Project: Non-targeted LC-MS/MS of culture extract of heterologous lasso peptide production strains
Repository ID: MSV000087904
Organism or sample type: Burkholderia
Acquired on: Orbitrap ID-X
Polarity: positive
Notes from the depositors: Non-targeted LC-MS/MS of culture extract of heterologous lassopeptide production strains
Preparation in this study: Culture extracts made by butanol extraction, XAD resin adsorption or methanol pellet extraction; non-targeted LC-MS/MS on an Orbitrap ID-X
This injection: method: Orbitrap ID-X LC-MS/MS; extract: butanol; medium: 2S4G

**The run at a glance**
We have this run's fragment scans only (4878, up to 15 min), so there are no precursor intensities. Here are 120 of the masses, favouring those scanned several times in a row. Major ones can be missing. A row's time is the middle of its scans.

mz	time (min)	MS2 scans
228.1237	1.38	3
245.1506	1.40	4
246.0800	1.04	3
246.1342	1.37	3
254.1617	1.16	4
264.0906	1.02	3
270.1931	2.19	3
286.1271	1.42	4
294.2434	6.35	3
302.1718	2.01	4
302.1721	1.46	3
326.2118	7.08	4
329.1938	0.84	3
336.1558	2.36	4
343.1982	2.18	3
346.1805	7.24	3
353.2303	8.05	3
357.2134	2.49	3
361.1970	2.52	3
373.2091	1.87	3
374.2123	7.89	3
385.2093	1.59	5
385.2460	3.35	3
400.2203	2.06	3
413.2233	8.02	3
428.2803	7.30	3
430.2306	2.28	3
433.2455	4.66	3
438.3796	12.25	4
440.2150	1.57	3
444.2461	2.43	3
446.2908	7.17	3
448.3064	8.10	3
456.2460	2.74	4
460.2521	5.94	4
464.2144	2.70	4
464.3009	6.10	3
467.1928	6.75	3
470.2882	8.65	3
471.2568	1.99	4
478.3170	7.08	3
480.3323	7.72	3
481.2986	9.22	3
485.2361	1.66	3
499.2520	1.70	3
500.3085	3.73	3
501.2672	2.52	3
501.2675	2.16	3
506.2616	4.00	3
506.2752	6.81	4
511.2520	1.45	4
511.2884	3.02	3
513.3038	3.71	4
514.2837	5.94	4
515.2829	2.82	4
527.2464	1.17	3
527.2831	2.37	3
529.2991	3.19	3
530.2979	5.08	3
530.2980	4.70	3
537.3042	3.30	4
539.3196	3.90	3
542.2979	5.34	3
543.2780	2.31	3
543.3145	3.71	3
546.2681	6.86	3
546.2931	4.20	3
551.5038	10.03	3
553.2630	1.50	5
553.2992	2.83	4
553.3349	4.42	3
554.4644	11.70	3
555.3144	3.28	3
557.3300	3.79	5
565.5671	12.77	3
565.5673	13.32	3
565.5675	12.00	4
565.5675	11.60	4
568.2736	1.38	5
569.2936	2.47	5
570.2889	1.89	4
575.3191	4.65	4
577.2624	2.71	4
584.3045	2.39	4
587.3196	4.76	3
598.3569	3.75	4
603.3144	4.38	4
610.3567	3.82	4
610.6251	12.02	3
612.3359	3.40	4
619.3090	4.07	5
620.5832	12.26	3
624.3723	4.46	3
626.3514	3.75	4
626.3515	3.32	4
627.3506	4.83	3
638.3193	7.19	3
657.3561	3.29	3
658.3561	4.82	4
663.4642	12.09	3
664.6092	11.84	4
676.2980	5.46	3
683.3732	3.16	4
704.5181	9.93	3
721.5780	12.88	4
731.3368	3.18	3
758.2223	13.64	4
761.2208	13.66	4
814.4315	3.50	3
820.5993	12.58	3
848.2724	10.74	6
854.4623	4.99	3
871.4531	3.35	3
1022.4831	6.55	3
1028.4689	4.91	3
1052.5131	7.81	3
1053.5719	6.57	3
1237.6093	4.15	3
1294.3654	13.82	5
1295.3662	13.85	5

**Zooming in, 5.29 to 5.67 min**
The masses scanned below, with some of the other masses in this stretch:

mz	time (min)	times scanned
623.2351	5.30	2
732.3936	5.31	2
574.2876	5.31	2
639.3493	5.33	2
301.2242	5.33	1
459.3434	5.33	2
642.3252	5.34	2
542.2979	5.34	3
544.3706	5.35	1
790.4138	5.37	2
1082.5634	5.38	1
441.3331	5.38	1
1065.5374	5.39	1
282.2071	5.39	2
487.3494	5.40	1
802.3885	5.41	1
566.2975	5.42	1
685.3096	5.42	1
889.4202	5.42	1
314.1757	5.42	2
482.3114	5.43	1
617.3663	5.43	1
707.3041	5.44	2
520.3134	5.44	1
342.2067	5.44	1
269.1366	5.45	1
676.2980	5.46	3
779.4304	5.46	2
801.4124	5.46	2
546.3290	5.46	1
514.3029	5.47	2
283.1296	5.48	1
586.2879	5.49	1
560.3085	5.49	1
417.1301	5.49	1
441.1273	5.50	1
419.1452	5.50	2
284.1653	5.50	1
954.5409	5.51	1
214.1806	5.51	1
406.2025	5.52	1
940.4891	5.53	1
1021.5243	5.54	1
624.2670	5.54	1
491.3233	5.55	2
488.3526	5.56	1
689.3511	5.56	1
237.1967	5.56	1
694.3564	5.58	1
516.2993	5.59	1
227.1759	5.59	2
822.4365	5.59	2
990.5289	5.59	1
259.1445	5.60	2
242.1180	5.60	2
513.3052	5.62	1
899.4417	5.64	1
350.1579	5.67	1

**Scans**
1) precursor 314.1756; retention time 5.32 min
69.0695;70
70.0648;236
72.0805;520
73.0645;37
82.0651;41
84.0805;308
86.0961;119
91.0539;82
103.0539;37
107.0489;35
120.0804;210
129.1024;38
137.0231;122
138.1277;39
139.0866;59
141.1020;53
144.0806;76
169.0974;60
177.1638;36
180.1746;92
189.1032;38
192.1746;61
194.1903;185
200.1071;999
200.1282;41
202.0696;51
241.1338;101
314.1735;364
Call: Ion formula probably C19H24NO3+.
Annotated peaks:
  314.1735 C19H24NO3+ precursor
  200.1282 C10H18NO3+
  200.1071 C13H14NO+
  144.0806 C10H10N+
  137.0231 C7H5O3+
  120.0804 C8H10N+
  91.0539 C7H7+
  86.0961 C5H12N+
  84.0805 C5H10N+
  82.0651 C5H8N+
  72.0805 C4H10N+
  70.0648 C4H8N+
  69.0695 C5H9+

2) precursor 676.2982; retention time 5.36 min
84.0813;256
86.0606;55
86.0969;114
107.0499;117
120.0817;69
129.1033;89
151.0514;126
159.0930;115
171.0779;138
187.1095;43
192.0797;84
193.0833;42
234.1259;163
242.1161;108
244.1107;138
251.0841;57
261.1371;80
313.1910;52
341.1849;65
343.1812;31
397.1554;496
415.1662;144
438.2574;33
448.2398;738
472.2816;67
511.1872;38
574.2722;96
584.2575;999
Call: Low-mass fragments fit 107.0499 C7H7O+, 86.0969 C5H12N+, 86.0606 C4H8NO+, 84.0813 C5H10N+.

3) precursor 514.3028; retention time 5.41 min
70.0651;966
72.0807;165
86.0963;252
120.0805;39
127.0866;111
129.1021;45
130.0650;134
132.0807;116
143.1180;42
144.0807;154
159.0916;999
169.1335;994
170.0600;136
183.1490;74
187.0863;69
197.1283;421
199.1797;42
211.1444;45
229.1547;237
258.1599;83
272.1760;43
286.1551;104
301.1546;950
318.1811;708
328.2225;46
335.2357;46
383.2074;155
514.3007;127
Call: Likely formula C27H39N5O5 ([M+H]+, ion C27H40N5O5+). Likely class: Polypeptides.
Annotated peaks:
  514.3007 C27H40N5O5+ precursor
  383.2074 C21H27N4O3+
  328.2225 C16H30N3O4+
  318.1811 C17H24N3O3+
  301.1546 C17H21N2O3+
  286.1551 C16H20N3O2+
  272.1760 C16H22N3O+
  258.1599 C15H20N3O+
  229.1547 C11H21N2O3+
  211.1444 C11H19N2O2+
  197.1283 C10H17N2O2+
  187.0863 C11H11N2O+
  183.1490 C10H19N2O+
  170.0600 C11H8NO+
  169.1335 C9H17N2O+
  159.0916 C10H11N2+
  144.0807 C10H10N+
  143.1180 C7H15N2O+
  132.0807 C9H10N+
  130.0650 C9H8N+
  129.1021 C6H13N2O+
  127.0866 C6H11N2O+
  86.0963 C5H12N+
  72.0807 C4H10N+
  70.0651 C4H8N+

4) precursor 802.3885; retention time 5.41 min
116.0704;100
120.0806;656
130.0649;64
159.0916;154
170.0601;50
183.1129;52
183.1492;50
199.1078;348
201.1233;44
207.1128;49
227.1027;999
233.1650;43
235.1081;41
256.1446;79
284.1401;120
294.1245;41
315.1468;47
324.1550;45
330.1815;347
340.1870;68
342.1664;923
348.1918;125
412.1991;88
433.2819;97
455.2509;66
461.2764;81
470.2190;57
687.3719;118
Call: Likely formula C40H51N9O9 ([M+H]+, ion C40H52N9O9+). This scan alone may not settle the call.
Possible structures for C40H51N9O9 [M+H]+ (probability):
  CC(C)C(NC(=O)C(CCC(N)=O)NC(=O)C(Cc1c[nH]c2ccccc12)NC(=O)C1CCCN1C(=O)C(N)Cc1c[nH]c2ccccc12)C(=O)NC(CO)C(=O)O (in silico) (14%)
  none of these (86%)
Annotated peaks:
  330.1815 C18H24N3O3+
  324.1550 C15H22N3O5+
  294.1245 C17H16N3O2+
  284.1401 C16H18N3O2+
  256.1446 C15H18N3O+
  235.1081 C12H15N2O3+
  233.1650 C14H21N2O+
  227.1027 C10H15N2O4+
  207.1128 C11H15N2O2+
  201.1233 C9H17N2O3+
  199.1078 C9H15N2O3+
  183.1492 C10H19N2O+
  183.1129 C9H15N2O2+
  170.0601 C11H8NO+
  159.0916 C10H11N2+
  130.0649 C9H8N+
  120.0806 C8H10N+
  116.0704 C5H10NO2+

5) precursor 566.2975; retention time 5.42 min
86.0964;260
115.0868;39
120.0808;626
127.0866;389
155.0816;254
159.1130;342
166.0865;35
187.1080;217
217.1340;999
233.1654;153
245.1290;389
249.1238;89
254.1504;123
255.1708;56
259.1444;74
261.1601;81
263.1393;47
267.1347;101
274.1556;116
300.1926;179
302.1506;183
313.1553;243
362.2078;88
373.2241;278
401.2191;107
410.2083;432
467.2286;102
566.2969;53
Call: Likely formula C30H39N5O6 ([M+H]+, ion C30H40N5O6+).
Possible structures for C30H39N5O6 [M+H]+ (probability):
  CC(C)C(N)C(=O)NCC(=O)N1CCCC1C(=O)NC(Cc1ccccc1)C(=O)NC(Cc1ccccc1)C(=O)O (in silico) (12%)
  none of these (88%)
Annotated peaks:
  566.2969 C30H40N5O6+ precursor
  467.2286 C25H31N4O5+
  410.2083 C23H28N3O4+
  401.2191 C21H29N4O4+
  373.2241 C20H29N4O3+
  362.2078 C19H28N3O4+
  313.1553 C18H21N2O3+
  302.1506 C16H20N3O3+
  300.1926 C14H26N3O4+
  274.1556 C15H20N3O2+
  267.1347 C13H19N2O4+
  263.1393 C14H19N2O3+
  261.1601 C15H21N2O2+
  259.1444 C15H19N2O2+
  255.1708 C13H23N2O3+
  254.1504 C12H20N3O3+
  249.1238 C13H17N2O3+
  245.1290 C14H17N2O2+
  233.1654 C14H21N2O+
  217.1340 C13H17N2O+
  187.1080 C8H15N2O3+
  159.1130 C7H15N2O2+
  155.0816 C7H11N2O2+
  127.0866 C6H11N2O+
  120.0808 C8H10N+
  86.0964 C5H12N+

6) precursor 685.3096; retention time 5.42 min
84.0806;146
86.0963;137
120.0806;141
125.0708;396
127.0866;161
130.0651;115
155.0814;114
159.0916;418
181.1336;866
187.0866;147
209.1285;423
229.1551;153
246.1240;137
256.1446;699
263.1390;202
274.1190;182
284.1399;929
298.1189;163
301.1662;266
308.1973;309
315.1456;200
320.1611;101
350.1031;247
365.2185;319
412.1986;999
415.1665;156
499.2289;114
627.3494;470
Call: Ion formula probably C35H41N8O7+.
Annotated peaks:
  499.2289 C24H31N6O6+
  412.1986 C21H26N5O4+
  315.1456 C16H19N4O3+
  308.1973 C16H26N3O3+
  301.1662 C16H21N4O2+
  298.1189 C16H16N3O3+
  284.1399 C16H18N3O2+
  274.1190 C14H16N3O3+
  263.1390 C14H19N2O3+
  256.1446 C15H18N3O+
  246.1240 C13H16N3O2+
  229.1551 C11H21N2O3+
  209.1285 C11H17N2O2+
  187.0866 C11H11N2O+
  181.1336 C10H17N2O+
  159.0916 C10H11N2+
  155.0814 C7H11N2O2+
  130.0651 C9H8N+
  127.0866 C6H11N2O+
  125.0708 C6H9N2O+
  120.0806 C8H10N+
  86.0963 C5H12N+
  84.0806 C5H10N+

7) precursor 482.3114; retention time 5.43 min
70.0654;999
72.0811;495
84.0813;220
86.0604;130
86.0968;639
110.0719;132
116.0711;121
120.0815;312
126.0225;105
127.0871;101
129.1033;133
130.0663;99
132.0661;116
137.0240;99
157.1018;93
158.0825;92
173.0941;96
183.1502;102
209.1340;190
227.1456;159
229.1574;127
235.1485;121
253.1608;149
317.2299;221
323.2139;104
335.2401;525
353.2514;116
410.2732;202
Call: Likely formula C26H43NO7 ([M+H]+, ion C26H44NO7+).
Possible structures for C26H43NO7 [M+H]+ (probability):
  CC(CCC(=O)NCC(=O)O)C1CCC2C3C(O)C(O)C4CC(O)CCC4(C)C3CC(O)C12C (in silico) (7%)
  CC(CCC(=O)NCC(=O)O)C1CCC2C3C(O)CC4C(O)C(O)CCC4(C)C3CC(O)C12C (6%)
  CC(CCC(=O)NCC(=O)O)C1CCC2C3C(O)CC4CC(O)CC(O)C4(C)C3CC(O)C12C (in silico) (3%)
  none of these (84%)
Annotated peaks:
  235.1485 C18H19+
  157.1018 C12H13+
  137.0240 C7H5O3+
  132.0661 C5H10NO3+
  120.0815 C8H10N+
  116.0711 C5H10NO2+
  86.0968 C5H12N+
  86.0604 C4H8NO+
  84.0813 C5H10N+
  72.0811 C4H10N+
  70.0654 C4H8N+

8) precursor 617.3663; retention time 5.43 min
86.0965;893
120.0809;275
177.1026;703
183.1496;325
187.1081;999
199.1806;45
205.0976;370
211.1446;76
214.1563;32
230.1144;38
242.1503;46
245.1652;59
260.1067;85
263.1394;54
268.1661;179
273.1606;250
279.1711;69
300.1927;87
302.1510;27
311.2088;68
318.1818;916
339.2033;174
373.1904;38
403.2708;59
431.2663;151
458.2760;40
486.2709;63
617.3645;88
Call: Likely formula C31H48N6O7 ([M+H]+, ion C31H49N6O7+).
Annotated peaks:
  617.3645 C31H49N6O7+ precursor
  486.2709 C25H36N5O5+
  458.2760 C24H36N5O4+
  431.2663 C23H35N4O4+
  339.2033 C16H27N4O4+
  318.1818 C17H24N3O3+
  311.2088 C15H27N4O3+
  300.1927 C14H26N3O4+
  279.1711 C15H23N2O3+
  273.1606 C16H21N2O2+
  268.1661 C13H22N3O3+
  263.1394 C14H19N2O3+
  260.1067 C18H14NO+
  245.1652 C15H21N2O+
  242.1503 C11H20N3O3+
  211.1446 C11H19N2O2+
  205.0976 C11H13N2O2+
  199.1806 C11H23N2O+
  187.1081 C8H15N2O3+
  183.1496 C10H19N2O+
  177.1026 C10H13N2O+
  120.0809 C8H10N+
  86.0965 C5H12N+

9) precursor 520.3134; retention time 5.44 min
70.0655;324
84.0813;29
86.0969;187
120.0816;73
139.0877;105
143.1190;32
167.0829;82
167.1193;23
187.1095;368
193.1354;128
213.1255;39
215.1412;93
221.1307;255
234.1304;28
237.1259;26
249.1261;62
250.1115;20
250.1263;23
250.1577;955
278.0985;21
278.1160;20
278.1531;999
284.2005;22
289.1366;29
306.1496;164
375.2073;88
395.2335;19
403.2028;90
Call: Ion formula C26H42N5O6+; adduct and structure open. This scan alone may not settle the call.

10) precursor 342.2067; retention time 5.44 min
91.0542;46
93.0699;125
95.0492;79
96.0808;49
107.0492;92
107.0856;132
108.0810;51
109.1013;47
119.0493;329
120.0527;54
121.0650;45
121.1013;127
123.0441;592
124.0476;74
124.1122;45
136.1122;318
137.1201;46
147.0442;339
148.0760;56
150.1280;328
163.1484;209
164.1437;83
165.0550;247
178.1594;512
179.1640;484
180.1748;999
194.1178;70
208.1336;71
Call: Ion formula probably C21H28NO3+.
Annotated peaks:
  208.1336 C12H18NO2+
  194.1178 C11H16NO2+
  180.1748 C12H22N+
  178.1594 C12H20N+
  165.0550 C9H9O3+
  164.1437 C11H18N+
  163.1484 C12H19+
  150.1280 C10H16N+
  148.0760 C9H10NO+
  147.0442 C9H7O2+
  136.1122 C9H14N+
  124.1122 C8H14N+
  123.0441 C7H7O2+
  121.1013 C9H13+
  121.0650 C8H9O+
  119.0493 C8H7O+
  109.1013 C8H13+
  108.0810 C7H10N+
  107.0856 C8H11+
  107.0492 C7H7O+
  96.0808 C6H10N+
  95.0492 C6H7O+
  93.0699 C7H9+
  91.0542 C7H7+

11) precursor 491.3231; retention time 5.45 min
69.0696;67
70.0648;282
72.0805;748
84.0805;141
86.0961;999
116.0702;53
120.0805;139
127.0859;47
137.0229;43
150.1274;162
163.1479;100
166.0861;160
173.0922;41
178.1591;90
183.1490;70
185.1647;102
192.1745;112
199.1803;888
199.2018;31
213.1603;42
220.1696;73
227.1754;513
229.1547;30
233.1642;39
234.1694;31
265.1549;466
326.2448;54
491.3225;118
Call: Likely formula C26H42N4O5 ([M+H]+, ion C26H43N4O5+). Likely class: Polypeptides.
Possible structures for C26H42N4O5 [M+H]+ (probability):
  CC(C)CC(N)C(=O)NC(CC(C)C)C(=O)NC(C(=O)NC(Cc1ccccc1)C(=O)O)C(C)C (13%)
  CCC(C)C(NC(=O)C(N)CC(C)C)C(=O)NC(C(=O)NC(Cc1ccccc1)C(=O)O)C(C)C (in silico) (3%)
  none of these (84%)
Annotated peaks:
  491.3225 C26H43N4O5+ precursor
  326.2448 C17H32N3O3+
  265.1549 C14H21N2O3+
  227.1754 C12H23N2O2+
  220.1696 C14H22NO+
  213.1603 C11H21N2O2+
  199.1803 C11H23N2O+
  192.1745 C13H22N+
  185.1647 C10H21N2O+
  183.1490 C10H19N2O+
  178.1591 C12H20N+
  173.0922 C7H13N2O3+
  166.0861 C9H12NO2+
  163.1479 C12H19+
  150.1274 C10H16N+
  137.0229 C7H5O3+
  127.0859 C6H11N2O+
  120.0805 C8H10N+
  116.0702 C5H10NO2+
  86.0961 C5H12N+
  84.0805 C5H10N+
  72.0805 C4H10N+
  70.0648 C4H8N+
  69.0696 C5H9+

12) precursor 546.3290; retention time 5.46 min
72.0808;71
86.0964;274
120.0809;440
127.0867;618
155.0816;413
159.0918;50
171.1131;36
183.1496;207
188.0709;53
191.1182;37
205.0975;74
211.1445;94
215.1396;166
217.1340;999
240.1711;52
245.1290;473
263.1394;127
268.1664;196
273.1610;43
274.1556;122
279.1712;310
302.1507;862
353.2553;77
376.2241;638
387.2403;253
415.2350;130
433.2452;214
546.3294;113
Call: Likely formula C28H43N5O6 ([M+H]+, ion C28H44N5O6+).
Annotated peaks:
  546.3294 C28H44N5O6+ precursor
  433.2452 C22H33N4O5+
  415.2350 C22H31N4O4+
  387.2403 C21H31N4O3+
  376.2241 C20H30N3O4+
  353.2553 C18H33N4O3+
  302.1507 C16H20N3O3+
  279.1712 C15H23N2O3+
  274.1556 C15H20N3O2+
  273.1610 C16H21N2O2+
  268.1664 C13H22N3O3+
  263.1394 C14H19N2O3+
  245.1290 C14H17N2O2+
  240.1711 C12H22N3O2+
  217.1340 C13H17N2O+
  215.1396 C10H19N2O3+
  211.1445 C11H19N2O2+
  205.0975 C11H13N2O2+
  188.0709 C11H10NO2+
  183.1496 C10H19N2O+
  159.0918 C10H11N2+
  155.0816 C7H11N2O2+
  127.0867 C6H11N2O+
  120.0809 C8H10N+
  86.0964 C5H12N+
  72.0808 C4H10N+

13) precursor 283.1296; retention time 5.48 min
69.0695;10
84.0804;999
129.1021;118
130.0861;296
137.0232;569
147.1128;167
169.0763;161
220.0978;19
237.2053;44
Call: Ion formula C13H19N2O5+; adduct and structure open. May be an in-source fragment.
Annotated peaks:
  169.0763 C11H9N2+
  147.1128 C6H15N2O2+
  137.0232 C7H5O3+
  130.0861 C6H12NO2+
  129.1021 C6H13N2O+
  84.0804 C5H10N+

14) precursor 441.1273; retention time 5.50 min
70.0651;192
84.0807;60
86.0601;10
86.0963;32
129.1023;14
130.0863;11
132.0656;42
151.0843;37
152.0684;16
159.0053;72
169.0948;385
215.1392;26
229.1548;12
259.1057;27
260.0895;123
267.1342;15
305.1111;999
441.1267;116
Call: Tentatively Azotochelin, O=C(NCCCCC(NC(=O)c1cccc(O)c1O)C(=O)O)c1cccc(O)c1O (C20H22N2O8, [M+Na]+). Likely class: Benzene and substituted derivatives.
Possible structures for C20H22N2O8 [M+Na]+ (probability):
  Azotochelin, O=C(NCCCCC(NC(=O)c1cccc(O)c1O)C(=O)O)c1cccc(O)c1O (50%)
  none of these (50%)
Annotated peaks:
  441.1267 C20H22N2NaO8+ precursor
  305.1111 C13H18N2NaO5+
  260.0895 C12H15NNaO4+
  169.0948 C6H14N2NaO2+
  159.0053 C7H4NaO3+
  132.0656 C5H10NO3+
  84.0807 C5H10N+
  70.0651 C4H8N+

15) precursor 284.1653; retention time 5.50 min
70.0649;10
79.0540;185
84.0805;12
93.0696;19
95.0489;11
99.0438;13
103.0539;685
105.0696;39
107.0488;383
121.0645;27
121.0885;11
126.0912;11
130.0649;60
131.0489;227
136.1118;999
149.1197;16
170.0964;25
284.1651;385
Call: Ion formula C18H22NO2+; adduct and structure open.
Annotated peaks:
  284.1651 C18H22NO2+ precursor
  136.1118 C9H14N+
  131.0489 C9H7O+
  130.0649 C9H8N+
  107.0488 C7H7O+
  103.0539 C8H7+
  79.0540 C6H7+

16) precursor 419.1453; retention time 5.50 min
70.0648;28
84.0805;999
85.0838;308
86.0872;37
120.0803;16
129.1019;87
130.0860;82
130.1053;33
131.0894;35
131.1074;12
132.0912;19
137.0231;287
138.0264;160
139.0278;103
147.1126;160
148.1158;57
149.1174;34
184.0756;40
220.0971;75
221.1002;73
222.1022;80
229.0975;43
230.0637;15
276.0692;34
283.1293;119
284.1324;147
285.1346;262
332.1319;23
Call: Elutes with scan 14, and the two masses fit one molecule, C20H22N2O8, as [M+Na]+ there and [M+H]+ here. The ion is then C20H23N2O8+.
Possible structures for C20H22N2O8 [M+H]+ (probability):
  Azotochelin, O=C(NCCCCC(NC(=O)c1cccc(O)c1O)C(=O)O)c1cccc(O)c1O (49%)
  none of these (51%)
Annotated peaks:
  283.1293 C13H19N2O5+
  229.0975 C13H13N2O2+
  220.0971 C12H14NO3+
  184.0756 C12H10NO+
  147.1126 C6H15N2O2+
  137.0231 C7H5O3+
  130.0860 C6H12NO2+
  129.1019 C6H13N2O+
  84.0805 C5H10N+

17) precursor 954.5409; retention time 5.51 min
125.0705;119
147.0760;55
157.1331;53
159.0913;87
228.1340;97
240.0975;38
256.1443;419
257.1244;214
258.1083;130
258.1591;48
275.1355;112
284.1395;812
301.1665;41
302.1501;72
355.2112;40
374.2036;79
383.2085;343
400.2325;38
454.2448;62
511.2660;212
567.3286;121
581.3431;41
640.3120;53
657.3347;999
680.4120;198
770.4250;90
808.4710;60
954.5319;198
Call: Low-mass fragments fit 159.0913 C10H11N2+, 147.0760 C5H11N2O3+.

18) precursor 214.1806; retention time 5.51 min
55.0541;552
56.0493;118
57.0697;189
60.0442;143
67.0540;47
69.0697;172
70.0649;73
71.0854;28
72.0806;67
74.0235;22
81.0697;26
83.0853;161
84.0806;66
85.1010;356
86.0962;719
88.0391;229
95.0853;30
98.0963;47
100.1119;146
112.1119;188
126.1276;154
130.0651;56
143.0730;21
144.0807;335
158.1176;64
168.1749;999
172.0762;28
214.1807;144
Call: Likely formula C12H23NO2 ([M+H]+, ion C12H24NO2+).
Annotated peaks:
  214.1807 C12H24NO2+ precursor
  168.1749 C11H22N+
  158.1176 C8H16NO2+
  126.1276 C8H16N+
  112.1119 C7H14N+
  100.1119 C6H14N+
  98.0963 C6H12N+
  88.0391 C3H6NO2+
  86.0962 C5H12N+
  85.1010 C6H13+
  84.0806 C5H10N+
  83.0853 C6H11+
  72.0806 C4H10N+
  70.0649 C4H8N+
  69.0697 C5H9+
  67.0540 C5H7+
  60.0442 C2H6NO+
  57.0697 C4H9+
  56.0493 C3H6N+
  55.0541 C4H7+

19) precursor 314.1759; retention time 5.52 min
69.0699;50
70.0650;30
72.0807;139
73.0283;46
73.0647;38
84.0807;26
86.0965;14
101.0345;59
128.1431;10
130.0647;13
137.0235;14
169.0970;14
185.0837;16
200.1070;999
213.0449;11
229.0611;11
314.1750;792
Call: Ion formula probably C19H24NO3+.
Annotated peaks:
  314.1750 C19H24NO3+ precursor
  200.1070 C13H14NO+
  73.0283 C3H5O2+
  72.0807 C4H10N+
  69.0699 C5H9+

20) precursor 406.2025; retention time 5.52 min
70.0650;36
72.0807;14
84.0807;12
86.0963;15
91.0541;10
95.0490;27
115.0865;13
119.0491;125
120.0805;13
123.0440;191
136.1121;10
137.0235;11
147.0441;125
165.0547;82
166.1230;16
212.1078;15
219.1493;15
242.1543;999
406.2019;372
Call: C25H28NO4+ fits the precursor's mass; [M+H]+ of C25H27NO4. Structure not assigned.
Annotated peaks:
  406.2019 C25H28NO4+ precursor
  242.1543 C16H20NO+
  165.0547 C9H9O3+
  147.0441 C9H7O2+
  123.0440 C7H7O2+
  119.0491 C8H7O+

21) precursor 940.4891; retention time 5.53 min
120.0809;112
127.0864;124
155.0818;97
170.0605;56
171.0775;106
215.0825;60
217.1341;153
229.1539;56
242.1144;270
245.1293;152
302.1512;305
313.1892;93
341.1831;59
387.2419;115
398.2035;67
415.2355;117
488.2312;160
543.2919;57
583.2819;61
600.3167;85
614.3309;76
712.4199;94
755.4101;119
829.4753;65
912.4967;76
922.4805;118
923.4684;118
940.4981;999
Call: Mass differences fit H2O to 922.4805. Low-mass fragments fit 155.0818 C7H11N2O2+, 127.0864 C6H11N2O+, 120.0809 C8H10N+.

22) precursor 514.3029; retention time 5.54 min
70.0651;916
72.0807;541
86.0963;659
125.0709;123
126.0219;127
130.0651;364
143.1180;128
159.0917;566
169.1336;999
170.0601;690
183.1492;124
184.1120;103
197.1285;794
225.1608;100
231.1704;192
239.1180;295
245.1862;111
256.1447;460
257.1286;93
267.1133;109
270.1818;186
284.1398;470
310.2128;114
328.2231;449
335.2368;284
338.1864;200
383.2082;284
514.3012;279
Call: Likely formula C27H39N5O5 ([M+H]+, ion C27H40N5O5+).
Annotated peaks:
  514.3012 C27H40N5O5+ precursor
  383.2082 C21H27N4O3+
  338.1864 C20H24N3O2+
  335.2368 C24H31O+
  328.2231 C16H30N3O4+
  310.2128 C16H28N3O3+
  284.1398 C16H18N3O2+
  270.1818 C13H24N3O3+
  267.1133 C16H15N2O2+
  257.1286 C15H17N2O2+
  256.1447 C15H18N3O+
  245.1862 C12H25N2O3+
  239.1180 C15H15N2O+
  231.1704 C11H23N2O3+
  225.1608 C12H21N2O2+
  197.1285 C10H17N2O2+
  184.1120 C13H14N+
  183.1492 C10H19N2O+
  170.0601 C11H8NO+
  169.1336 C9H17N2O+
  159.0917 C10H11N2+
  143.1180 C7H15N2O+
  130.0651 C9H8N+
  125.0709 C6H9N2O+
  86.0963 C5H12N+
  72.0807 C4H10N+
  70.0651 C4H8N+

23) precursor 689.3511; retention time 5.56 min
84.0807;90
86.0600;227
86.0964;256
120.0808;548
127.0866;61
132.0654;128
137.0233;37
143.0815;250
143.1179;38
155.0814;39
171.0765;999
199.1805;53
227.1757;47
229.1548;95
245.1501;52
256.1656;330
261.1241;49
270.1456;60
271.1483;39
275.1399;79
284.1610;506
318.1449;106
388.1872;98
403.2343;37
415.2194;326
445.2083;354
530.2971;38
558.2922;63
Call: Low-mass fragments fit 171.0765 C7H11N2O3+, 143.0815 C6H11N2O2+, 132.0654 C5H10NO3+, 127.0866 C6H11N2O+, 120.0808 C8H10N+, 86.0964 C5H12N+, 86.0600 C4H8NO+, 84.0807 C5H10N+. Formula candidates: C33H49N6O10+ 0.08.

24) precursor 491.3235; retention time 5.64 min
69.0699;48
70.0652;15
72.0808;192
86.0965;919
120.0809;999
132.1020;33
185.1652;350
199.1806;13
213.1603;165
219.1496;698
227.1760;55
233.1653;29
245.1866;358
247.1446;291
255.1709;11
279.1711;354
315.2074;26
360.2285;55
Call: Likely formula C26H42N4O5 ([M+H]+, ion C26H43N4O5+).
Annotated peaks:
  360.2285 C20H30N3O3+
  279.1711 C15H23N2O3+
  247.1446 C14H19N2O2+
  245.1866 C12H25N2O3+
  227.1760 C12H23N2O2+
  219.1496 C13H19N2O+
  213.1603 C11H21N2O2+
  185.1652 C10H21N2O+
  120.0809 C8H10N+
  86.0965 C5H12N+
  72.0808 C4H10N+
  69.0699 C5H9+

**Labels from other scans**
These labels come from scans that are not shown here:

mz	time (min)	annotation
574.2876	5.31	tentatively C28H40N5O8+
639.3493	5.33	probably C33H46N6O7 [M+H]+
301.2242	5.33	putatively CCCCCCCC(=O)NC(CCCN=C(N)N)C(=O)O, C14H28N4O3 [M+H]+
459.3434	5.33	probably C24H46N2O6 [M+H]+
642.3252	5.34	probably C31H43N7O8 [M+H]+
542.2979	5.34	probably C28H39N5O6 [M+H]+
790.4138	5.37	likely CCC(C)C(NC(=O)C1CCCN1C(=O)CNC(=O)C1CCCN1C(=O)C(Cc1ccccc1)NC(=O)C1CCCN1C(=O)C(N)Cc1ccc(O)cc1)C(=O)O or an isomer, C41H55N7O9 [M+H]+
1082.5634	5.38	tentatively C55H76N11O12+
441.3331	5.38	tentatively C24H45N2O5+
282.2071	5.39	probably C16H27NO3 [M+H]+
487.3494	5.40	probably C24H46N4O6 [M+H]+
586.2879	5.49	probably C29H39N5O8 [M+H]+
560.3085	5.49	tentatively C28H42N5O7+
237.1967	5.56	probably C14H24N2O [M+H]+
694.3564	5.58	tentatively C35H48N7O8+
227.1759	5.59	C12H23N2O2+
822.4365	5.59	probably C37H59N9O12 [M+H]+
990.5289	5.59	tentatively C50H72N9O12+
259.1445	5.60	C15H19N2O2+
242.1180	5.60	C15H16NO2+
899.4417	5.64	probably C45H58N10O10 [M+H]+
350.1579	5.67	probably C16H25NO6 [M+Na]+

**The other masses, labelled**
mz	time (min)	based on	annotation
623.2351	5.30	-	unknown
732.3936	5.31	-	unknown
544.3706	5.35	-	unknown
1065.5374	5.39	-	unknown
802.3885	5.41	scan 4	probably C40H51N9O9 [M+H]+
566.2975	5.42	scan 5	probably C30H39N5O6 [M+H]+
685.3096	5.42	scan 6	tentatively C35H41N8O7+
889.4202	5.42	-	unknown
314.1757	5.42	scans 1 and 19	tentatively C19H24NO3+
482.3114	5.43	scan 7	probably C26H43NO7 [M+H]+
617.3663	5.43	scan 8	probably C31H48N6O7 [M+H]+
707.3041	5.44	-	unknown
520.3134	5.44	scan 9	probably C26H42N5O6+
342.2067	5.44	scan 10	tentatively C21H28NO3+
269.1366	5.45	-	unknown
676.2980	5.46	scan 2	unknown
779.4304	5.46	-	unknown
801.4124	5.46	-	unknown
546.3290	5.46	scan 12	probably C28H43N5O6 [M+H]+
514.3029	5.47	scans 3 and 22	probably C27H39N5O5 [M+H]+
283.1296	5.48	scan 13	C13H19N2O5+
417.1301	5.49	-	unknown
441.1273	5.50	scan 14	tentatively Azotochelin, C20H22N2O8 [M+Na]+
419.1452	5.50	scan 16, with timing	probably [M+H]+ of the molecule that gives 441.1273 (tentatively Azotochelin)
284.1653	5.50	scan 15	C18H22NO2+
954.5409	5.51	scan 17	unknown
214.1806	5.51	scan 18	probably C12H23NO2 [M+H]+
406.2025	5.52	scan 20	probably C25H27NO4 [M+H]+
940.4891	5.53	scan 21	unknown
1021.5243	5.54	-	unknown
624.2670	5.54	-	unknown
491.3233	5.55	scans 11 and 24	probably C26H42N4O5 [M+H]+
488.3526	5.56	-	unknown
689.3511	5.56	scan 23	unknown
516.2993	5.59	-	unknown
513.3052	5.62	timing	probably [M+Na]+ of the molecule that gives 491.3233 (C26H42N4O5)

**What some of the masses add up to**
- At 5.50 min, 2 masses probably come from one molecule, tentatively Azotochelin (C20H22N2O8): 441.1273 [M+Na]+ and 419.1452 [M+H]+.
- At 5.55 min, 2 masses probably come from one molecule, C26H42N4O5: 491.3233 [M+H]+ and 513.3052 [M+Na]+.